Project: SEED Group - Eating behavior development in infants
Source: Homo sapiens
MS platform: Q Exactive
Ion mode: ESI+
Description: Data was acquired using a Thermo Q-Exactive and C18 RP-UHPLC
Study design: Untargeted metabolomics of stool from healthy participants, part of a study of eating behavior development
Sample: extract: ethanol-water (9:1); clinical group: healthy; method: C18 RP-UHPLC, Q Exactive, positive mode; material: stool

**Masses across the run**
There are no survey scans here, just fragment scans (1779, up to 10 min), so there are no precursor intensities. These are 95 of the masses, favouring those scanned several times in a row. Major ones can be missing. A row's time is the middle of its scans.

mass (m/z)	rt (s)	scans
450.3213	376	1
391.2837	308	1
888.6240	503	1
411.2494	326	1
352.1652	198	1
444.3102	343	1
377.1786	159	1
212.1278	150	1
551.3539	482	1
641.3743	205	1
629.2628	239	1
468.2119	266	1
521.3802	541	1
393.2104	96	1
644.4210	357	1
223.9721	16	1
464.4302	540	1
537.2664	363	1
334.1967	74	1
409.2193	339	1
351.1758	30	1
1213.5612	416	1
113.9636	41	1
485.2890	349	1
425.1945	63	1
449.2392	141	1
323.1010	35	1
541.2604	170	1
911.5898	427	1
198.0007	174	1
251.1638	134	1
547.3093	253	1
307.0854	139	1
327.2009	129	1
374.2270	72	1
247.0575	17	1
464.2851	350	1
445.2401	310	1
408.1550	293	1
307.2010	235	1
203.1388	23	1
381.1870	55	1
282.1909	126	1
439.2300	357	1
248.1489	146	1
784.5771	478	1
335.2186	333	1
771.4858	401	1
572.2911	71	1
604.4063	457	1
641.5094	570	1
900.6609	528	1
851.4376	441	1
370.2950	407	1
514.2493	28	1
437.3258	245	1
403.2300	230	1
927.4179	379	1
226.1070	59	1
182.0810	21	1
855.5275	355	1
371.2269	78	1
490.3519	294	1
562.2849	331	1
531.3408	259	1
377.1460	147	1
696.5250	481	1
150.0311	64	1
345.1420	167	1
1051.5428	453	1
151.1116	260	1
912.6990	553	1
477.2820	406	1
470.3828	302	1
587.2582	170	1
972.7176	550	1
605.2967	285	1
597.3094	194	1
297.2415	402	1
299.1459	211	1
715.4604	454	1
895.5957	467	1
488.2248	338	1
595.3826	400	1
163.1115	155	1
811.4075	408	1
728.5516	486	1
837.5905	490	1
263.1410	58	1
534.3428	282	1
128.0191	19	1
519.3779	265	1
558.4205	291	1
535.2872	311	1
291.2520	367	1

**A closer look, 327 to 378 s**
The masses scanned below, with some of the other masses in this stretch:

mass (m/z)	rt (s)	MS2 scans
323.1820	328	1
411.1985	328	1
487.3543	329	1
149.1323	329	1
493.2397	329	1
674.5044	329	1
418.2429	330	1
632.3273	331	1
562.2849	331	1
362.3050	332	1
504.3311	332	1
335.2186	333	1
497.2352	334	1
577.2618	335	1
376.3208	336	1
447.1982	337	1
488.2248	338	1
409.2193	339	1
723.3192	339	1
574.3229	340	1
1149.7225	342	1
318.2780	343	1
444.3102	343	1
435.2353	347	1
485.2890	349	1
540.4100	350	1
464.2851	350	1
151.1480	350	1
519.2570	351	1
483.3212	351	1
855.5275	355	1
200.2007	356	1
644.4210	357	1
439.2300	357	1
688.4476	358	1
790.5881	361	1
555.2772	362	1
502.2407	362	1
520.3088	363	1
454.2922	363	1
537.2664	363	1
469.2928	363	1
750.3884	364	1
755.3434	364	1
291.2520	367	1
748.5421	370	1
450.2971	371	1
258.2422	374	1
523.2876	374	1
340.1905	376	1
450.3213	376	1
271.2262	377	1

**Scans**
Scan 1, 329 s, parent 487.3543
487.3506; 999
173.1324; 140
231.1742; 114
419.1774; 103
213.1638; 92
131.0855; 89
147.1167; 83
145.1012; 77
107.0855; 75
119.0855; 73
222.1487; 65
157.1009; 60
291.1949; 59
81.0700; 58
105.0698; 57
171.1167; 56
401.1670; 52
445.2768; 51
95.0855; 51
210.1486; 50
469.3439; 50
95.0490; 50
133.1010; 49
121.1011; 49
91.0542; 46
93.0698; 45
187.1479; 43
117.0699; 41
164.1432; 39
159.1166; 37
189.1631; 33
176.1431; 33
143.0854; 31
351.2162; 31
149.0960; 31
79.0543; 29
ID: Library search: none. No formula scored well. Mass differences fit H2O to 469.3439. Small ions: 173.1324 C13H17+, 171.1167 C13H15+, 164.1432 C11H18N+, 159.1166 C12H15+, 157.1009 C12H13+, 147.1167 C11H15+, 145.1012 C11H13+, 143.0854 C11H11+, 131.0855 C10H11+, 121.1011 C9H13+, 119.0855 C9H11+, 117.0699 C9H9+, 107.0855 C8H11+, 105.0698 C8H9+, 95.0855 C7H11+, 93.0698 C7H9+, 91.0542 C7H7+, 81.0700 C6H9+, 79.0543 C6H7+. Commonly read as 91.0542 (benzyl or tropylium), though other structures fit.

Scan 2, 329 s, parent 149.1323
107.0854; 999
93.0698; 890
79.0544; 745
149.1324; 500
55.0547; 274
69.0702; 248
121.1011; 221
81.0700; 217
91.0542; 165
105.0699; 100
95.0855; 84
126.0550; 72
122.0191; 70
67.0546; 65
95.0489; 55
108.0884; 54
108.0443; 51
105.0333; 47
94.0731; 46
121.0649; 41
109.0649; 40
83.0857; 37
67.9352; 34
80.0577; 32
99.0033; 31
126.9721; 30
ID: The ion is C11H17+.
Assigned peaks: 55.0547 C4H7+; 67.0546 C5H7+; 69.0702 C5H9+; 79.0544 C6H7+; 81.0700 C6H9+; 91.0542 C7H7+; 93.0698 C7H9+; 95.0855 C7H11+; 105.0699 C8H9+; 107.0854 C8H11+; 121.1011 C9H13+; 149.1324 C11H17+ (precursor)

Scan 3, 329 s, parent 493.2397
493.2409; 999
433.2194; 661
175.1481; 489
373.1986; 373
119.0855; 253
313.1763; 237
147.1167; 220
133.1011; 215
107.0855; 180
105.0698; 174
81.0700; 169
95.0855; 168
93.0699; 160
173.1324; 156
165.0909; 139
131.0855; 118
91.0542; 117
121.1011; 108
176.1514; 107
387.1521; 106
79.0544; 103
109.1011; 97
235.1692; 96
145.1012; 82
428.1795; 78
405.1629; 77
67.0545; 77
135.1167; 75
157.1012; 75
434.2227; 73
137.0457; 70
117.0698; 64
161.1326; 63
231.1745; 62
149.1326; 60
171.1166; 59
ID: C24H38NaO9+; most likely C24H38O9 as [M+Na]+. No structure assigned.
Assigned peaks: 67.0545 C5H7+; 79.0544 C6H7+; 81.0700 C6H9+; 91.0542 C7H7+; 93.0699 C7H9+; 95.0855 C7H11+; 105.0698 C8H9+; 107.0855 C8H11+; 109.1011 C8H13+; 117.0698 C9H9+; 119.0855 C9H11+; 121.1011 C9H13+; 131.0855 C10H11+; 135.1167 C10H15+; 145.1012 C11H13+; 147.1167 C11H15+; 149.1326 C11H17+; 157.1012 C12H13+; 161.1326 C12H17+; 165.0909 C10H13O2+; 171.1166 C13H15+; 173.1324 C13H17+; 175.1481 C13H19+; 231.1745 C16H23O+; 235.1692 C15H23O2+; 313.1763 C18H26NaO3+; 433.2194 C22H34NaO7+; 493.2409 C24H38NaO9+ (precursor)

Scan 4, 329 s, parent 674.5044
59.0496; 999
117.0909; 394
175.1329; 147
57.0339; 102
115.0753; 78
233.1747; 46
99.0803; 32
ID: PPG (11), CC(O)COC(C)COC(C)COC(C)COC(C)COC(C)COC(C)COC(C)COC(C)COC(C)COC(C)CO; C33H68O12, [M+NH4]+. No standard was run.
Assigned peaks: 57.0339 C3H5O+; 59.0496 C3H7O+; 115.0753 C6H11O2+; 117.0909 C6H13O2+; 175.1329 C9H19O3+; 233.1747 C12H25O4+
Chance of each structure for C33H68O12 [M+NH4]+: PPG (11), CC(O)COC(C)COC(C)COC(C)COC(C)COC(C)COC(C)COC(C)COC(C)COC(C)COC(C)CO: 94%; not listed: 6%

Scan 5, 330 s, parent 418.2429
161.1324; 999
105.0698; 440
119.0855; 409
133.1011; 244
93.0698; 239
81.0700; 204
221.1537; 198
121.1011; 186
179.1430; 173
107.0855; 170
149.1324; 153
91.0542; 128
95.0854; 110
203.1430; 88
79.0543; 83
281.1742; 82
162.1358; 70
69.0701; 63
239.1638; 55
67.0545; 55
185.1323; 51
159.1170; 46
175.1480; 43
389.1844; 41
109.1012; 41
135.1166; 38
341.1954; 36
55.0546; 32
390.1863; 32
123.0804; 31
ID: C20H36NO8+; most likely C20H32O8 as [M+NH4]+. No structure assigned.
Assigned peaks: 67.0545 C5H7+; 69.0701 C5H9+; 79.0543 C6H7+; 81.0700 C6H9+; 91.0542 C7H7+; 93.0698 C7H9+; 95.0854 C7H11+; 105.0698 C8H9+; 107.0855 C8H11+; 109.1012 C8H13+; 119.0855 C9H11+; 121.1011 C9H13+; 149.1324 C11H17+; 159.1170 C12H15+; 161.1324 C12H17+; 175.1480 C13H19+; 179.1430 C12H19O+; 185.1323 C14H17+; 203.1430 C14H19O+; 221.1537 C14H21O2+; 239.1638 C14H23O3+; 281.1742 C16H25O4+

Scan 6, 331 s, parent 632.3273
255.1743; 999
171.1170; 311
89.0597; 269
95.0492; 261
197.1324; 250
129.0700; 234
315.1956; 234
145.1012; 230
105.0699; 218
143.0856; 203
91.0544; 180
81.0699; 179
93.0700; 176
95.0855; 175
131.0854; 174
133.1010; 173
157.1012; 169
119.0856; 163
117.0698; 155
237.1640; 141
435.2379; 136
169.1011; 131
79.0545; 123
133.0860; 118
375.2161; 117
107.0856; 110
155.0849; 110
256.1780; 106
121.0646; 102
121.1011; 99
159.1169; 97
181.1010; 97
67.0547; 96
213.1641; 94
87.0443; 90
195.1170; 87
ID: C30H50NO13+; most likely C30H46O13 as [M+NH4]+. No structure assigned.
Assigned peaks: 67.0547 C5H7+; 79.0545 C6H7+; 81.0699 C6H9+; 87.0443 C4H7O2+; 89.0597 C4H9O2+; 91.0544 C7H7+; 93.0700 C7H9+; 95.0492 C6H7O+; 95.0855 C7H11+; 105.0699 C8H9+; 107.0856 C8H11+; 117.0698 C9H9+; 119.0856 C9H11+; 121.0646 C8H9O+; 121.1011 C9H13+; 129.0700 C10H9+; 131.0854 C10H11+; 143.0856 C11H11+; 145.1012 C11H13+; 155.0849 C12H11+; 157.1012 C12H13+; 159.1169 C12H15+; 169.1011 C13H13+; 171.1170 C13H15+; 181.1010 C14H13+; 195.1170 C15H15+; 197.1324 C15H17+; 213.1641 C16H21+; 237.1640 C18H21+; 255.1743 C18H23O+; 315.1956 C20H27O3+; 375.2161 C22H31O5+; 435.2379 C24H35O7+

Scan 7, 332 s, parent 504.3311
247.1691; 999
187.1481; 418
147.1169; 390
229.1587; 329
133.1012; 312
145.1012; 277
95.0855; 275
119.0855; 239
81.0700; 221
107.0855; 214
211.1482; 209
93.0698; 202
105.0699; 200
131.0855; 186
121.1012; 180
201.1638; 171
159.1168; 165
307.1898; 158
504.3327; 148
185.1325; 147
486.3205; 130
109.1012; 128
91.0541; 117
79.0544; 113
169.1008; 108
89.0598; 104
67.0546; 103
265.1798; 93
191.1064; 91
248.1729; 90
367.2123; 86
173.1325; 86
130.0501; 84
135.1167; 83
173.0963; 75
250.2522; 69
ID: The ion is C29H46NO6+.
Assigned peaks: 67.0546 C5H7+; 79.0544 C6H7+; 81.0700 C6H9+; 91.0541 C7H7+; 93.0698 C7H9+; 95.0855 C7H11+; 105.0699 C8H9+; 107.0855 C8H11+; 109.1012 C8H13+; 119.0855 C9H11+; 121.1012 C9H13+; 130.0501 C5H8NO3+; 131.0855 C10H11+; 135.1167 C10H15+; 145.1012 C11H13+; 147.1169 C11H15+; 159.1168 C12H15+; 169.1008 C13H13+; 173.0963 C12H13O+; 173.1325 C13H17+; 185.1325 C14H17+; 187.1481 C14H19+; 191.1064 C12H15O2+; 201.1638 C15H21+; 211.1482 C16H19+; 229.1587 C16H21O+; 247.1691 C16H23O2+; 250.2522 C17H32N+; 265.1798 C16H25O3+; 307.1898 C18H27O4+; 367.2123 C20H31O6+; 486.3205 C29H44NO5+; 504.3327 C29H46NO6+ (precursor)

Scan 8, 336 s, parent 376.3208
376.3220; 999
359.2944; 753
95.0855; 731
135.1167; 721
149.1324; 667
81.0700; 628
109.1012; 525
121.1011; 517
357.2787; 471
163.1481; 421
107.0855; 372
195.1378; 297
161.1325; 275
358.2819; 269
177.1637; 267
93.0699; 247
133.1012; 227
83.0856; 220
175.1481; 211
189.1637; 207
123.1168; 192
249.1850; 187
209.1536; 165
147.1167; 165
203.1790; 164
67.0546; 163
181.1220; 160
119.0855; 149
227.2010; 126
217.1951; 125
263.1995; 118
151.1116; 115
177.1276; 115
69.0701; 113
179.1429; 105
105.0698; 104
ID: The ion is C24H42NO2+. Likely class: Steroids and steroid derivatives.
Assigned peaks: 67.0546 C5H7+; 69.0701 C5H9+; 81.0700 C6H9+; 83.0856 C6H11+; 93.0699 C7H9+; 95.0855 C7H11+; 105.0698 C8H9+; 107.0855 C8H11+; 109.1012 C8H13+; 119.0855 C9H11+; 121.1011 C9H13+; 123.1168 C9H15+; 135.1167 C10H15+; 147.1167 C11H15+; 149.1324 C11H17+; 151.1116 C10H15O+; 161.1325 C12H17+; 163.1481 C12H19+; 175.1481 C13H19+; 177.1276 C12H17O+; 177.1637 C13H21+; 179.1429 C12H19O+; 181.1220 C11H17O2+; 189.1637 C14H21+; 195.1378 C12H19O2+; 203.1790 C15H23+; 209.1536 C13H21O2+; 217.1951 C16H25+; 227.2010 C14H27O2+; 249.1850 C16H25O2+; 263.1995 C17H27O2+; 359.2944 C24H39O2+; 376.3220 C24H42NO2+ (precursor)

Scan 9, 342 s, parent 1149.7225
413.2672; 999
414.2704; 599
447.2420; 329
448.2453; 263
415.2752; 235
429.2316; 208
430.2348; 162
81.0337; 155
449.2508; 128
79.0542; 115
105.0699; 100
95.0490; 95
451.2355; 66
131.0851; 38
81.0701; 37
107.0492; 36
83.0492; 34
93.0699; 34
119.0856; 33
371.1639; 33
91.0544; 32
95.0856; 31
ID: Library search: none. No formula scored well. Small ions: 105.0699 C8H9+, 81.0337 C5H5O+, 79.0542 C6H7+.

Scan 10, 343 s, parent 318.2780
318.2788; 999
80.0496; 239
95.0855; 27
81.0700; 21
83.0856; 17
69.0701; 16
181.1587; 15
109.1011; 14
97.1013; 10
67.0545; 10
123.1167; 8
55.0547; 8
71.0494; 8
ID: The ion is C21H36NO+.
Assigned peaks: 67.0545 C5H7+; 69.0701 C5H9+; 80.0496 C5H6N+; 81.0700 C6H9+; 83.0856 C6H11+; 95.0855 C7H11+; 97.1013 C7H13+; 109.1011 C8H13+; 181.1587 C12H21O+; 318.2788 C21H36NO+ (precursor)

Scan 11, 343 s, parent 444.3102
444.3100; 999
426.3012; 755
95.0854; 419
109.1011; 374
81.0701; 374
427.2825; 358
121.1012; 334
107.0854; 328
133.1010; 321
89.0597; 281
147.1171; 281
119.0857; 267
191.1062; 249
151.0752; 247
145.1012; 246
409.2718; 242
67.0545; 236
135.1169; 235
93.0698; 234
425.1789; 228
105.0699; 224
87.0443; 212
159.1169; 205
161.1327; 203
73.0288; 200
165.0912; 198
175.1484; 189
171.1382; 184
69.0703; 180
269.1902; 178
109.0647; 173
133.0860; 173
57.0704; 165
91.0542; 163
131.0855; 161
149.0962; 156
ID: The ion is C27H42NO4+.
Assigned peaks: 57.0704 C4H9+; 67.0545 C5H7+; 69.0703 C5H9+; 73.0288 C3H5O2+; 81.0701 C6H9+; 87.0443 C4H7O2+; 91.0542 C7H7+; 93.0698 C7H9+; 95.0854 C7H11+; 105.0699 C8H9+; 107.0854 C8H11+; 109.0647 C7H9O+; 109.1011 C8H13+; 119.0857 C9H11+; 121.1012 C9H13+; 131.0855 C10H11+; 135.1169 C10H15+; 145.1012 C11H13+; 147.1171 C11H15+; 149.0962 C10H13O+; 151.0752 C9H11O2+; 159.1169 C12H15+; 161.1327 C12H17+; 165.0912 C10H13O2+; 171.1382 C10H19O2+; 175.1484 C13H19+; 191.1062 C12H15O2+; 269.1902 C19H25O+; 409.2718 C27H37O3+; 426.3012 C27H40NO3+; 427.2825 C27H39O4+; 444.3100 C27H42NO4+ (precursor)

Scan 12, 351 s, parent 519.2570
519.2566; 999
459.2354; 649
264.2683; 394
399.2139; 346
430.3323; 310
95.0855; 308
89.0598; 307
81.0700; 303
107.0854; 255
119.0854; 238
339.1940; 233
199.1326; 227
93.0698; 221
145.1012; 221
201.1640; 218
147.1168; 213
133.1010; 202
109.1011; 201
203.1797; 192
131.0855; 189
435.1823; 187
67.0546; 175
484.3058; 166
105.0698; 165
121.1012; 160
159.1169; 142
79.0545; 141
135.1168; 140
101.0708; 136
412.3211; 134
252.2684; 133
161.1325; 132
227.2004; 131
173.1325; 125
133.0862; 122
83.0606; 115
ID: C26H40NaO9+; most likely C26H40O9 as [M+Na]+. No structure assigned.
Assigned peaks: 67.0546 C5H7+; 79.0545 C6H7+; 81.0700 C6H9+; 89.0598 C4H9O2+; 93.0698 C7H9+; 95.0855 C7H11+; 105.0698 C8H9+; 107.0854 C8H11+; 109.1011 C8H13+; 119.0854 C9H11+; 121.1012 C9H13+; 131.0855 C10H11+; 135.1168 C10H15+; 145.1012 C11H13+; 147.1168 C11H15+; 159.1169 C12H15+; 161.1325 C12H17+; 173.1325 C13H17+; 199.1326 C11H19O3+; 201.1640 C15H21+; 203.1797 C15H23+; 227.2004 C14H27O2+; 339.1940 C20H28NaO3+; 399.2139 C22H32NaO5+; 459.2354 C24H36NaO7+; 519.2566 C26H40NaO9+ (precursor)

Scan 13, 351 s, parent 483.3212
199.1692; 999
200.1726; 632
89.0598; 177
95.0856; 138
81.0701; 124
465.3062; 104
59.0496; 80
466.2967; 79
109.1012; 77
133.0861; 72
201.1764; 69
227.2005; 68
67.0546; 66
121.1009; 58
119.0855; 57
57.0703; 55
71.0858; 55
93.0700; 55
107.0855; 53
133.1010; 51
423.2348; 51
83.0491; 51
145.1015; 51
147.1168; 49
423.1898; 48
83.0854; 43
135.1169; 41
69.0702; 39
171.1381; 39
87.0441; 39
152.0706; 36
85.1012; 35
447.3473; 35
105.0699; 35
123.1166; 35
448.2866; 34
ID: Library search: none. No formula scored well. Small ions: 145.1015 C11H13+, 121.1009 C9H13+, 119.0855 C9H11+, 109.1012 C8H13+, 107.0855 C8H11+, 95.0856 C7H11+, 93.0700 C7H9+, 89.0598 C4H9O2+, 81.0701 C6H9+, 71.0858 C5H11+, 67.0546 C5H7+, 59.0496 C3H7O+, 57.0703 C4H9+. Commonly read as 89.0598 (polyethylene glycol unit), though other structures fit.

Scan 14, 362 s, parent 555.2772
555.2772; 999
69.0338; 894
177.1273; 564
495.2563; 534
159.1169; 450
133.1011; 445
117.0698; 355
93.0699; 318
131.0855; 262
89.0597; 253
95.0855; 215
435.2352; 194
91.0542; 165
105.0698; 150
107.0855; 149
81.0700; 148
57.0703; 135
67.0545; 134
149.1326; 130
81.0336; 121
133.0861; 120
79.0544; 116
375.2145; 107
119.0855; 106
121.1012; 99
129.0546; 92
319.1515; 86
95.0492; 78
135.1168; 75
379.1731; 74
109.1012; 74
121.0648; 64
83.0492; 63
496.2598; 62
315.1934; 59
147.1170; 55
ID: The ion is C26H44NaO11+. Another ion of the same compound would help confirm this.
Assigned peaks: 57.0703 C4H9+; 67.0545 C5H7+; 69.0338 C4H5O+; 79.0544 C6H7+; 81.0336 C5H5O+; 81.0700 C6H9+; 83.0492 C5H7O+; 89.0597 C4H9O2+; 91.0542 C7H7+; 93.0699 C7H9+; 95.0492 C6H7O+; 95.0855 C7H11+; 105.0698 C8H9+; 107.0855 C8H11+; 109.1012 C8H13+; 117.0698 C9H9+; 119.0855 C9H11+; 121.0648 C8H9O+; 121.1012 C9H13+; 129.0546 C6H9O3+; 131.0855 C10H11+; 135.1168 C10H15+; 147.1170 C11H15+; 149.1326 C11H17+; 159.1169 C12H15+; 177.1273 C12H17O+; 315.1934 C18H28NaO3+; 319.1515 C16H24NaO5+; 375.2145 C20H32NaO5+; 379.1731 C18H28NaO7+; 495.2563 C24H40NaO9+; 555.2772 C26H44NaO11+ (precursor)

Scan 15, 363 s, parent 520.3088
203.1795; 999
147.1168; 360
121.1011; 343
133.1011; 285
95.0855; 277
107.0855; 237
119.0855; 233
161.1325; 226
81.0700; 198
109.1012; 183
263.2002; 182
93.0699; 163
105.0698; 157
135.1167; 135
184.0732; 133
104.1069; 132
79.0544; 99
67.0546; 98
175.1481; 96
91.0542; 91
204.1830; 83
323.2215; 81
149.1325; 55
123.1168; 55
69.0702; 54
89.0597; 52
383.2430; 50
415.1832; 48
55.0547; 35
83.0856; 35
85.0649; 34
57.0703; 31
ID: Precursor ion composition C25H46NO10+; no structure assigned.
Assigned peaks: 67.0546 C5H7+; 69.0702 C5H9+; 79.0544 C6H7+; 81.0700 C6H9+; 89.0597 C4H9O2+; 91.0542 C7H7+; 93.0699 C7H9+; 95.0855 C7H11+; 104.1069 C5H14NO+; 105.0698 C8H9+; 107.0855 C8H11+; 109.1012 C8H13+; 119.0855 C9H11+; 121.1011 C9H13+; 123.1168 C9H15+; 135.1167 C10H15+; 147.1168 C11H15+; 149.1325 C11H17+; 161.1325 C12H17+; 175.1481 C13H19+; 203.1795 C15H23+; 263.2002 C17H27O2+; 323.2215 C19H31O4+; 383.2430 C21H35O6+

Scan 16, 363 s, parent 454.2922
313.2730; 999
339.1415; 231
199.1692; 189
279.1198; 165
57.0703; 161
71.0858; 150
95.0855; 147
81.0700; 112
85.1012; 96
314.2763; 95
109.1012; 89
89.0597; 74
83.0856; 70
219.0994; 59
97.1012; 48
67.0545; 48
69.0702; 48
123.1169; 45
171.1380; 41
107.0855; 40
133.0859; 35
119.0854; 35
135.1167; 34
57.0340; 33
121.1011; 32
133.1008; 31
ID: Level 3: LPE 16:0 | C21H44NO7P | [M+H]+.
Assigned peaks: 57.0703 C4H9+; 67.0545 C5H7+; 69.0702 C5H9+; 71.0858 C5H11+; 81.0700 C6H9+; 83.0856 C6H11+; 85.1012 C6H13+; 89.0597 C4H9O2+; 95.0855 C7H11+; 97.1012 C7H13+; 107.0855 C8H11+; 109.1012 C8H13+; 123.1169 C9H15+; 171.1380 C10H19O2+; 199.1692 C12H23O2+; 313.2730 C19H37O3+

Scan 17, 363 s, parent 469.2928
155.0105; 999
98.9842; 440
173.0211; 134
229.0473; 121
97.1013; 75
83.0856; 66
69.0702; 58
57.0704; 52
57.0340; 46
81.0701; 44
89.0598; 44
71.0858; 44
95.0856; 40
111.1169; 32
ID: Lipid LPG O-16:1 (C22H45O8P, [M+H]+); chains and positions are not fixed.
Assigned peaks: 57.0340 C3H5O+; 57.0704 C4H9+; 69.0702 C5H9+; 71.0858 C5H11+; 81.0701 C6H9+; 83.0856 C6H11+; 89.0598 C4H9O2+; 95.0856 C7H11+; 97.1013 C7H13+; 98.9842 H4O4P+; 155.0105 C3H8O5P+; 173.0211 C3H10O6P+; 229.0473 C6H14O7P+

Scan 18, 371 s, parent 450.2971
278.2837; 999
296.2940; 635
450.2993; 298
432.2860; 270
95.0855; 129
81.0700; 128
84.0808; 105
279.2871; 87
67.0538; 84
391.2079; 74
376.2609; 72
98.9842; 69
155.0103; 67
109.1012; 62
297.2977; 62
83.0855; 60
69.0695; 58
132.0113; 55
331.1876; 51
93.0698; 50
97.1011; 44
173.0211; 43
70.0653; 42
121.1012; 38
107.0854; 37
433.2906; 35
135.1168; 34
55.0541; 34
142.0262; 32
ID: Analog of LPE O-18:2; mass difference -14.0157, -CH2. Ion C22H45NO6P+, neutral C22H44NO6P. Suggests one CH2 fewer (demethylated form or lower homolog). The formula is firmer than the structure.
Assigned peaks: 67.0538 C5H7+; 69.0695 C5H9+; 70.0653 C4H8N+; 81.0700 C6H9+; 83.0855 C6H11+; 84.0808 C5H10N+; 93.0698 C7H9+; 95.0855 C7H11+; 97.1011 C7H13+; 98.9842 H4O4P+; 107.0854 C8H11+; 109.1012 C8H13+; 121.1012 C9H13+; 135.1168 C10H15+; 142.0262 C2H9NO4P+; 155.0103 C3H8O5P+; 278.2837 C19H36N+; 296.2940 C19H38NO+; 376.2609 C19H39NO4P+; 432.2860 C22H43NO5P+; 450.2993 C22H45NO6P+ (precursor)

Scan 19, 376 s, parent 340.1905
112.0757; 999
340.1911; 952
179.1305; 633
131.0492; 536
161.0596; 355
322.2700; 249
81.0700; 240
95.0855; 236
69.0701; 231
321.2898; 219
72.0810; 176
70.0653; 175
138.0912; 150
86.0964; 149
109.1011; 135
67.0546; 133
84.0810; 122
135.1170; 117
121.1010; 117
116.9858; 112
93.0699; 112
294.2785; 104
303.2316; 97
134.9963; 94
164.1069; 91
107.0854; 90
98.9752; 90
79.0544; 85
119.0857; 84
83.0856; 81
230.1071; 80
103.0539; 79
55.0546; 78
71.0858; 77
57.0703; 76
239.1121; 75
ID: The ion is C21H26NO3+.
Assigned peaks: 55.0546 C4H7+; 57.0703 C4H9+; 67.0546 C5H7+; 69.0701 C5H9+; 70.0653 C4H8N+; 71.0858 C5H11+; 72.0810 C4H10N+; 79.0544 C6H7+; 81.0700 C6H9+; 83.0856 C6H11+; 84.0810 C5H10N+; 86.0964 C5H12N+; 93.0699 C7H9+; 95.0855 C7H11+; 103.0539 C8H7+; 107.0854 C8H11+; 109.1011 C8H13+; 112.0757 C6H10NO+; 119.0857 C9H11+; 121.1010 C9H13+; 131.0492 C9H7O+; 135.1170 C10H15+; 138.0912 C8H12NO+; 161.0596 C10H9O2+; 164.1069 C10H14NO+; 179.1305 C11H17NO+•; 340.1911 C21H26NO3+ (precursor)

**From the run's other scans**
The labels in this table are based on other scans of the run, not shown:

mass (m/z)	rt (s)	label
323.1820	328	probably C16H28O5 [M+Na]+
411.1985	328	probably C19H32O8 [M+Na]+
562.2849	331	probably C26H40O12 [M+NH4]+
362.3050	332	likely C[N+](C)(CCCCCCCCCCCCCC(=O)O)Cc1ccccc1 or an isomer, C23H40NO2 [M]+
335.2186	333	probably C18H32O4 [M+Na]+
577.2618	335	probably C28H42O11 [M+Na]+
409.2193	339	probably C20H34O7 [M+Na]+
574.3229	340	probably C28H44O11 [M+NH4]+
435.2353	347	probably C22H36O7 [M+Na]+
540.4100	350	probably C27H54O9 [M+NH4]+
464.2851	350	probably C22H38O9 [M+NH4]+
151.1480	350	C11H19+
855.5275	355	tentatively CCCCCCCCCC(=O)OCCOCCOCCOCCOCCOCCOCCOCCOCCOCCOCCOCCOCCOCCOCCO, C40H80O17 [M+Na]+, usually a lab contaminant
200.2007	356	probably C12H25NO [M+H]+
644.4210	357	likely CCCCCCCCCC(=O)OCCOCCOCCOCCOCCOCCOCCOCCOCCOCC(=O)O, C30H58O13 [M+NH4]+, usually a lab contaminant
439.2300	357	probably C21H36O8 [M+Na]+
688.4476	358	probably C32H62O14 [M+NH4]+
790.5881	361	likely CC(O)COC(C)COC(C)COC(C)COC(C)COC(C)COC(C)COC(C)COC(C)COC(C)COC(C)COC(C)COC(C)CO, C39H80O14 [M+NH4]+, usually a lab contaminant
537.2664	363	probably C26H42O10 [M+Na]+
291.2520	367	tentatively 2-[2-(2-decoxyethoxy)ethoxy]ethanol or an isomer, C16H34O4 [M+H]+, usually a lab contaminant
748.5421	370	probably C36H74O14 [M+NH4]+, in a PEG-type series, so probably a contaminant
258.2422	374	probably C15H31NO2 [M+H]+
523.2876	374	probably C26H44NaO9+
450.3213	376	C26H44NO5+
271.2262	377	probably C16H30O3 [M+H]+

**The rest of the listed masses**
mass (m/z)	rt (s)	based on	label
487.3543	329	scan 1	unlabelled
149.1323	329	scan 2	C11H17+
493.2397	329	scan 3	probably C24H38O9 [M+Na]+
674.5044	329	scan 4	PPG (11), C33H68O12 [M+NH4]+, usually a lab contaminant
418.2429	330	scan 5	probably C20H32O8 [M+NH4]+
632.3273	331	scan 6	probably C30H46O13 [M+NH4]+
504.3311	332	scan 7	C29H46NO6+
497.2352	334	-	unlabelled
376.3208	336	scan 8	C24H42NO2+
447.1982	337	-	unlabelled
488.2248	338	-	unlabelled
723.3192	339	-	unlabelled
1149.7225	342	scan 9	unlabelled
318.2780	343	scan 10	C21H36NO+
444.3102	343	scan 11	C27H42NO4+
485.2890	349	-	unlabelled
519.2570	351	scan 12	probably C26H40O9 [M+Na]+
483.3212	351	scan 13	unlabelled
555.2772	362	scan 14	probably C26H44NaO11+
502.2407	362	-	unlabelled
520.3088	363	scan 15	C25H46NO10+
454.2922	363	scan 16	LPE 16:0, C21H44NO7P [M+H]+
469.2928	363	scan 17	LPG O-16:1, C22H45O8P [M+H]+
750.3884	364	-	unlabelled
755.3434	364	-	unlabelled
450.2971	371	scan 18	C22H45NO6P+
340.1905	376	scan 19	C21H26NO3+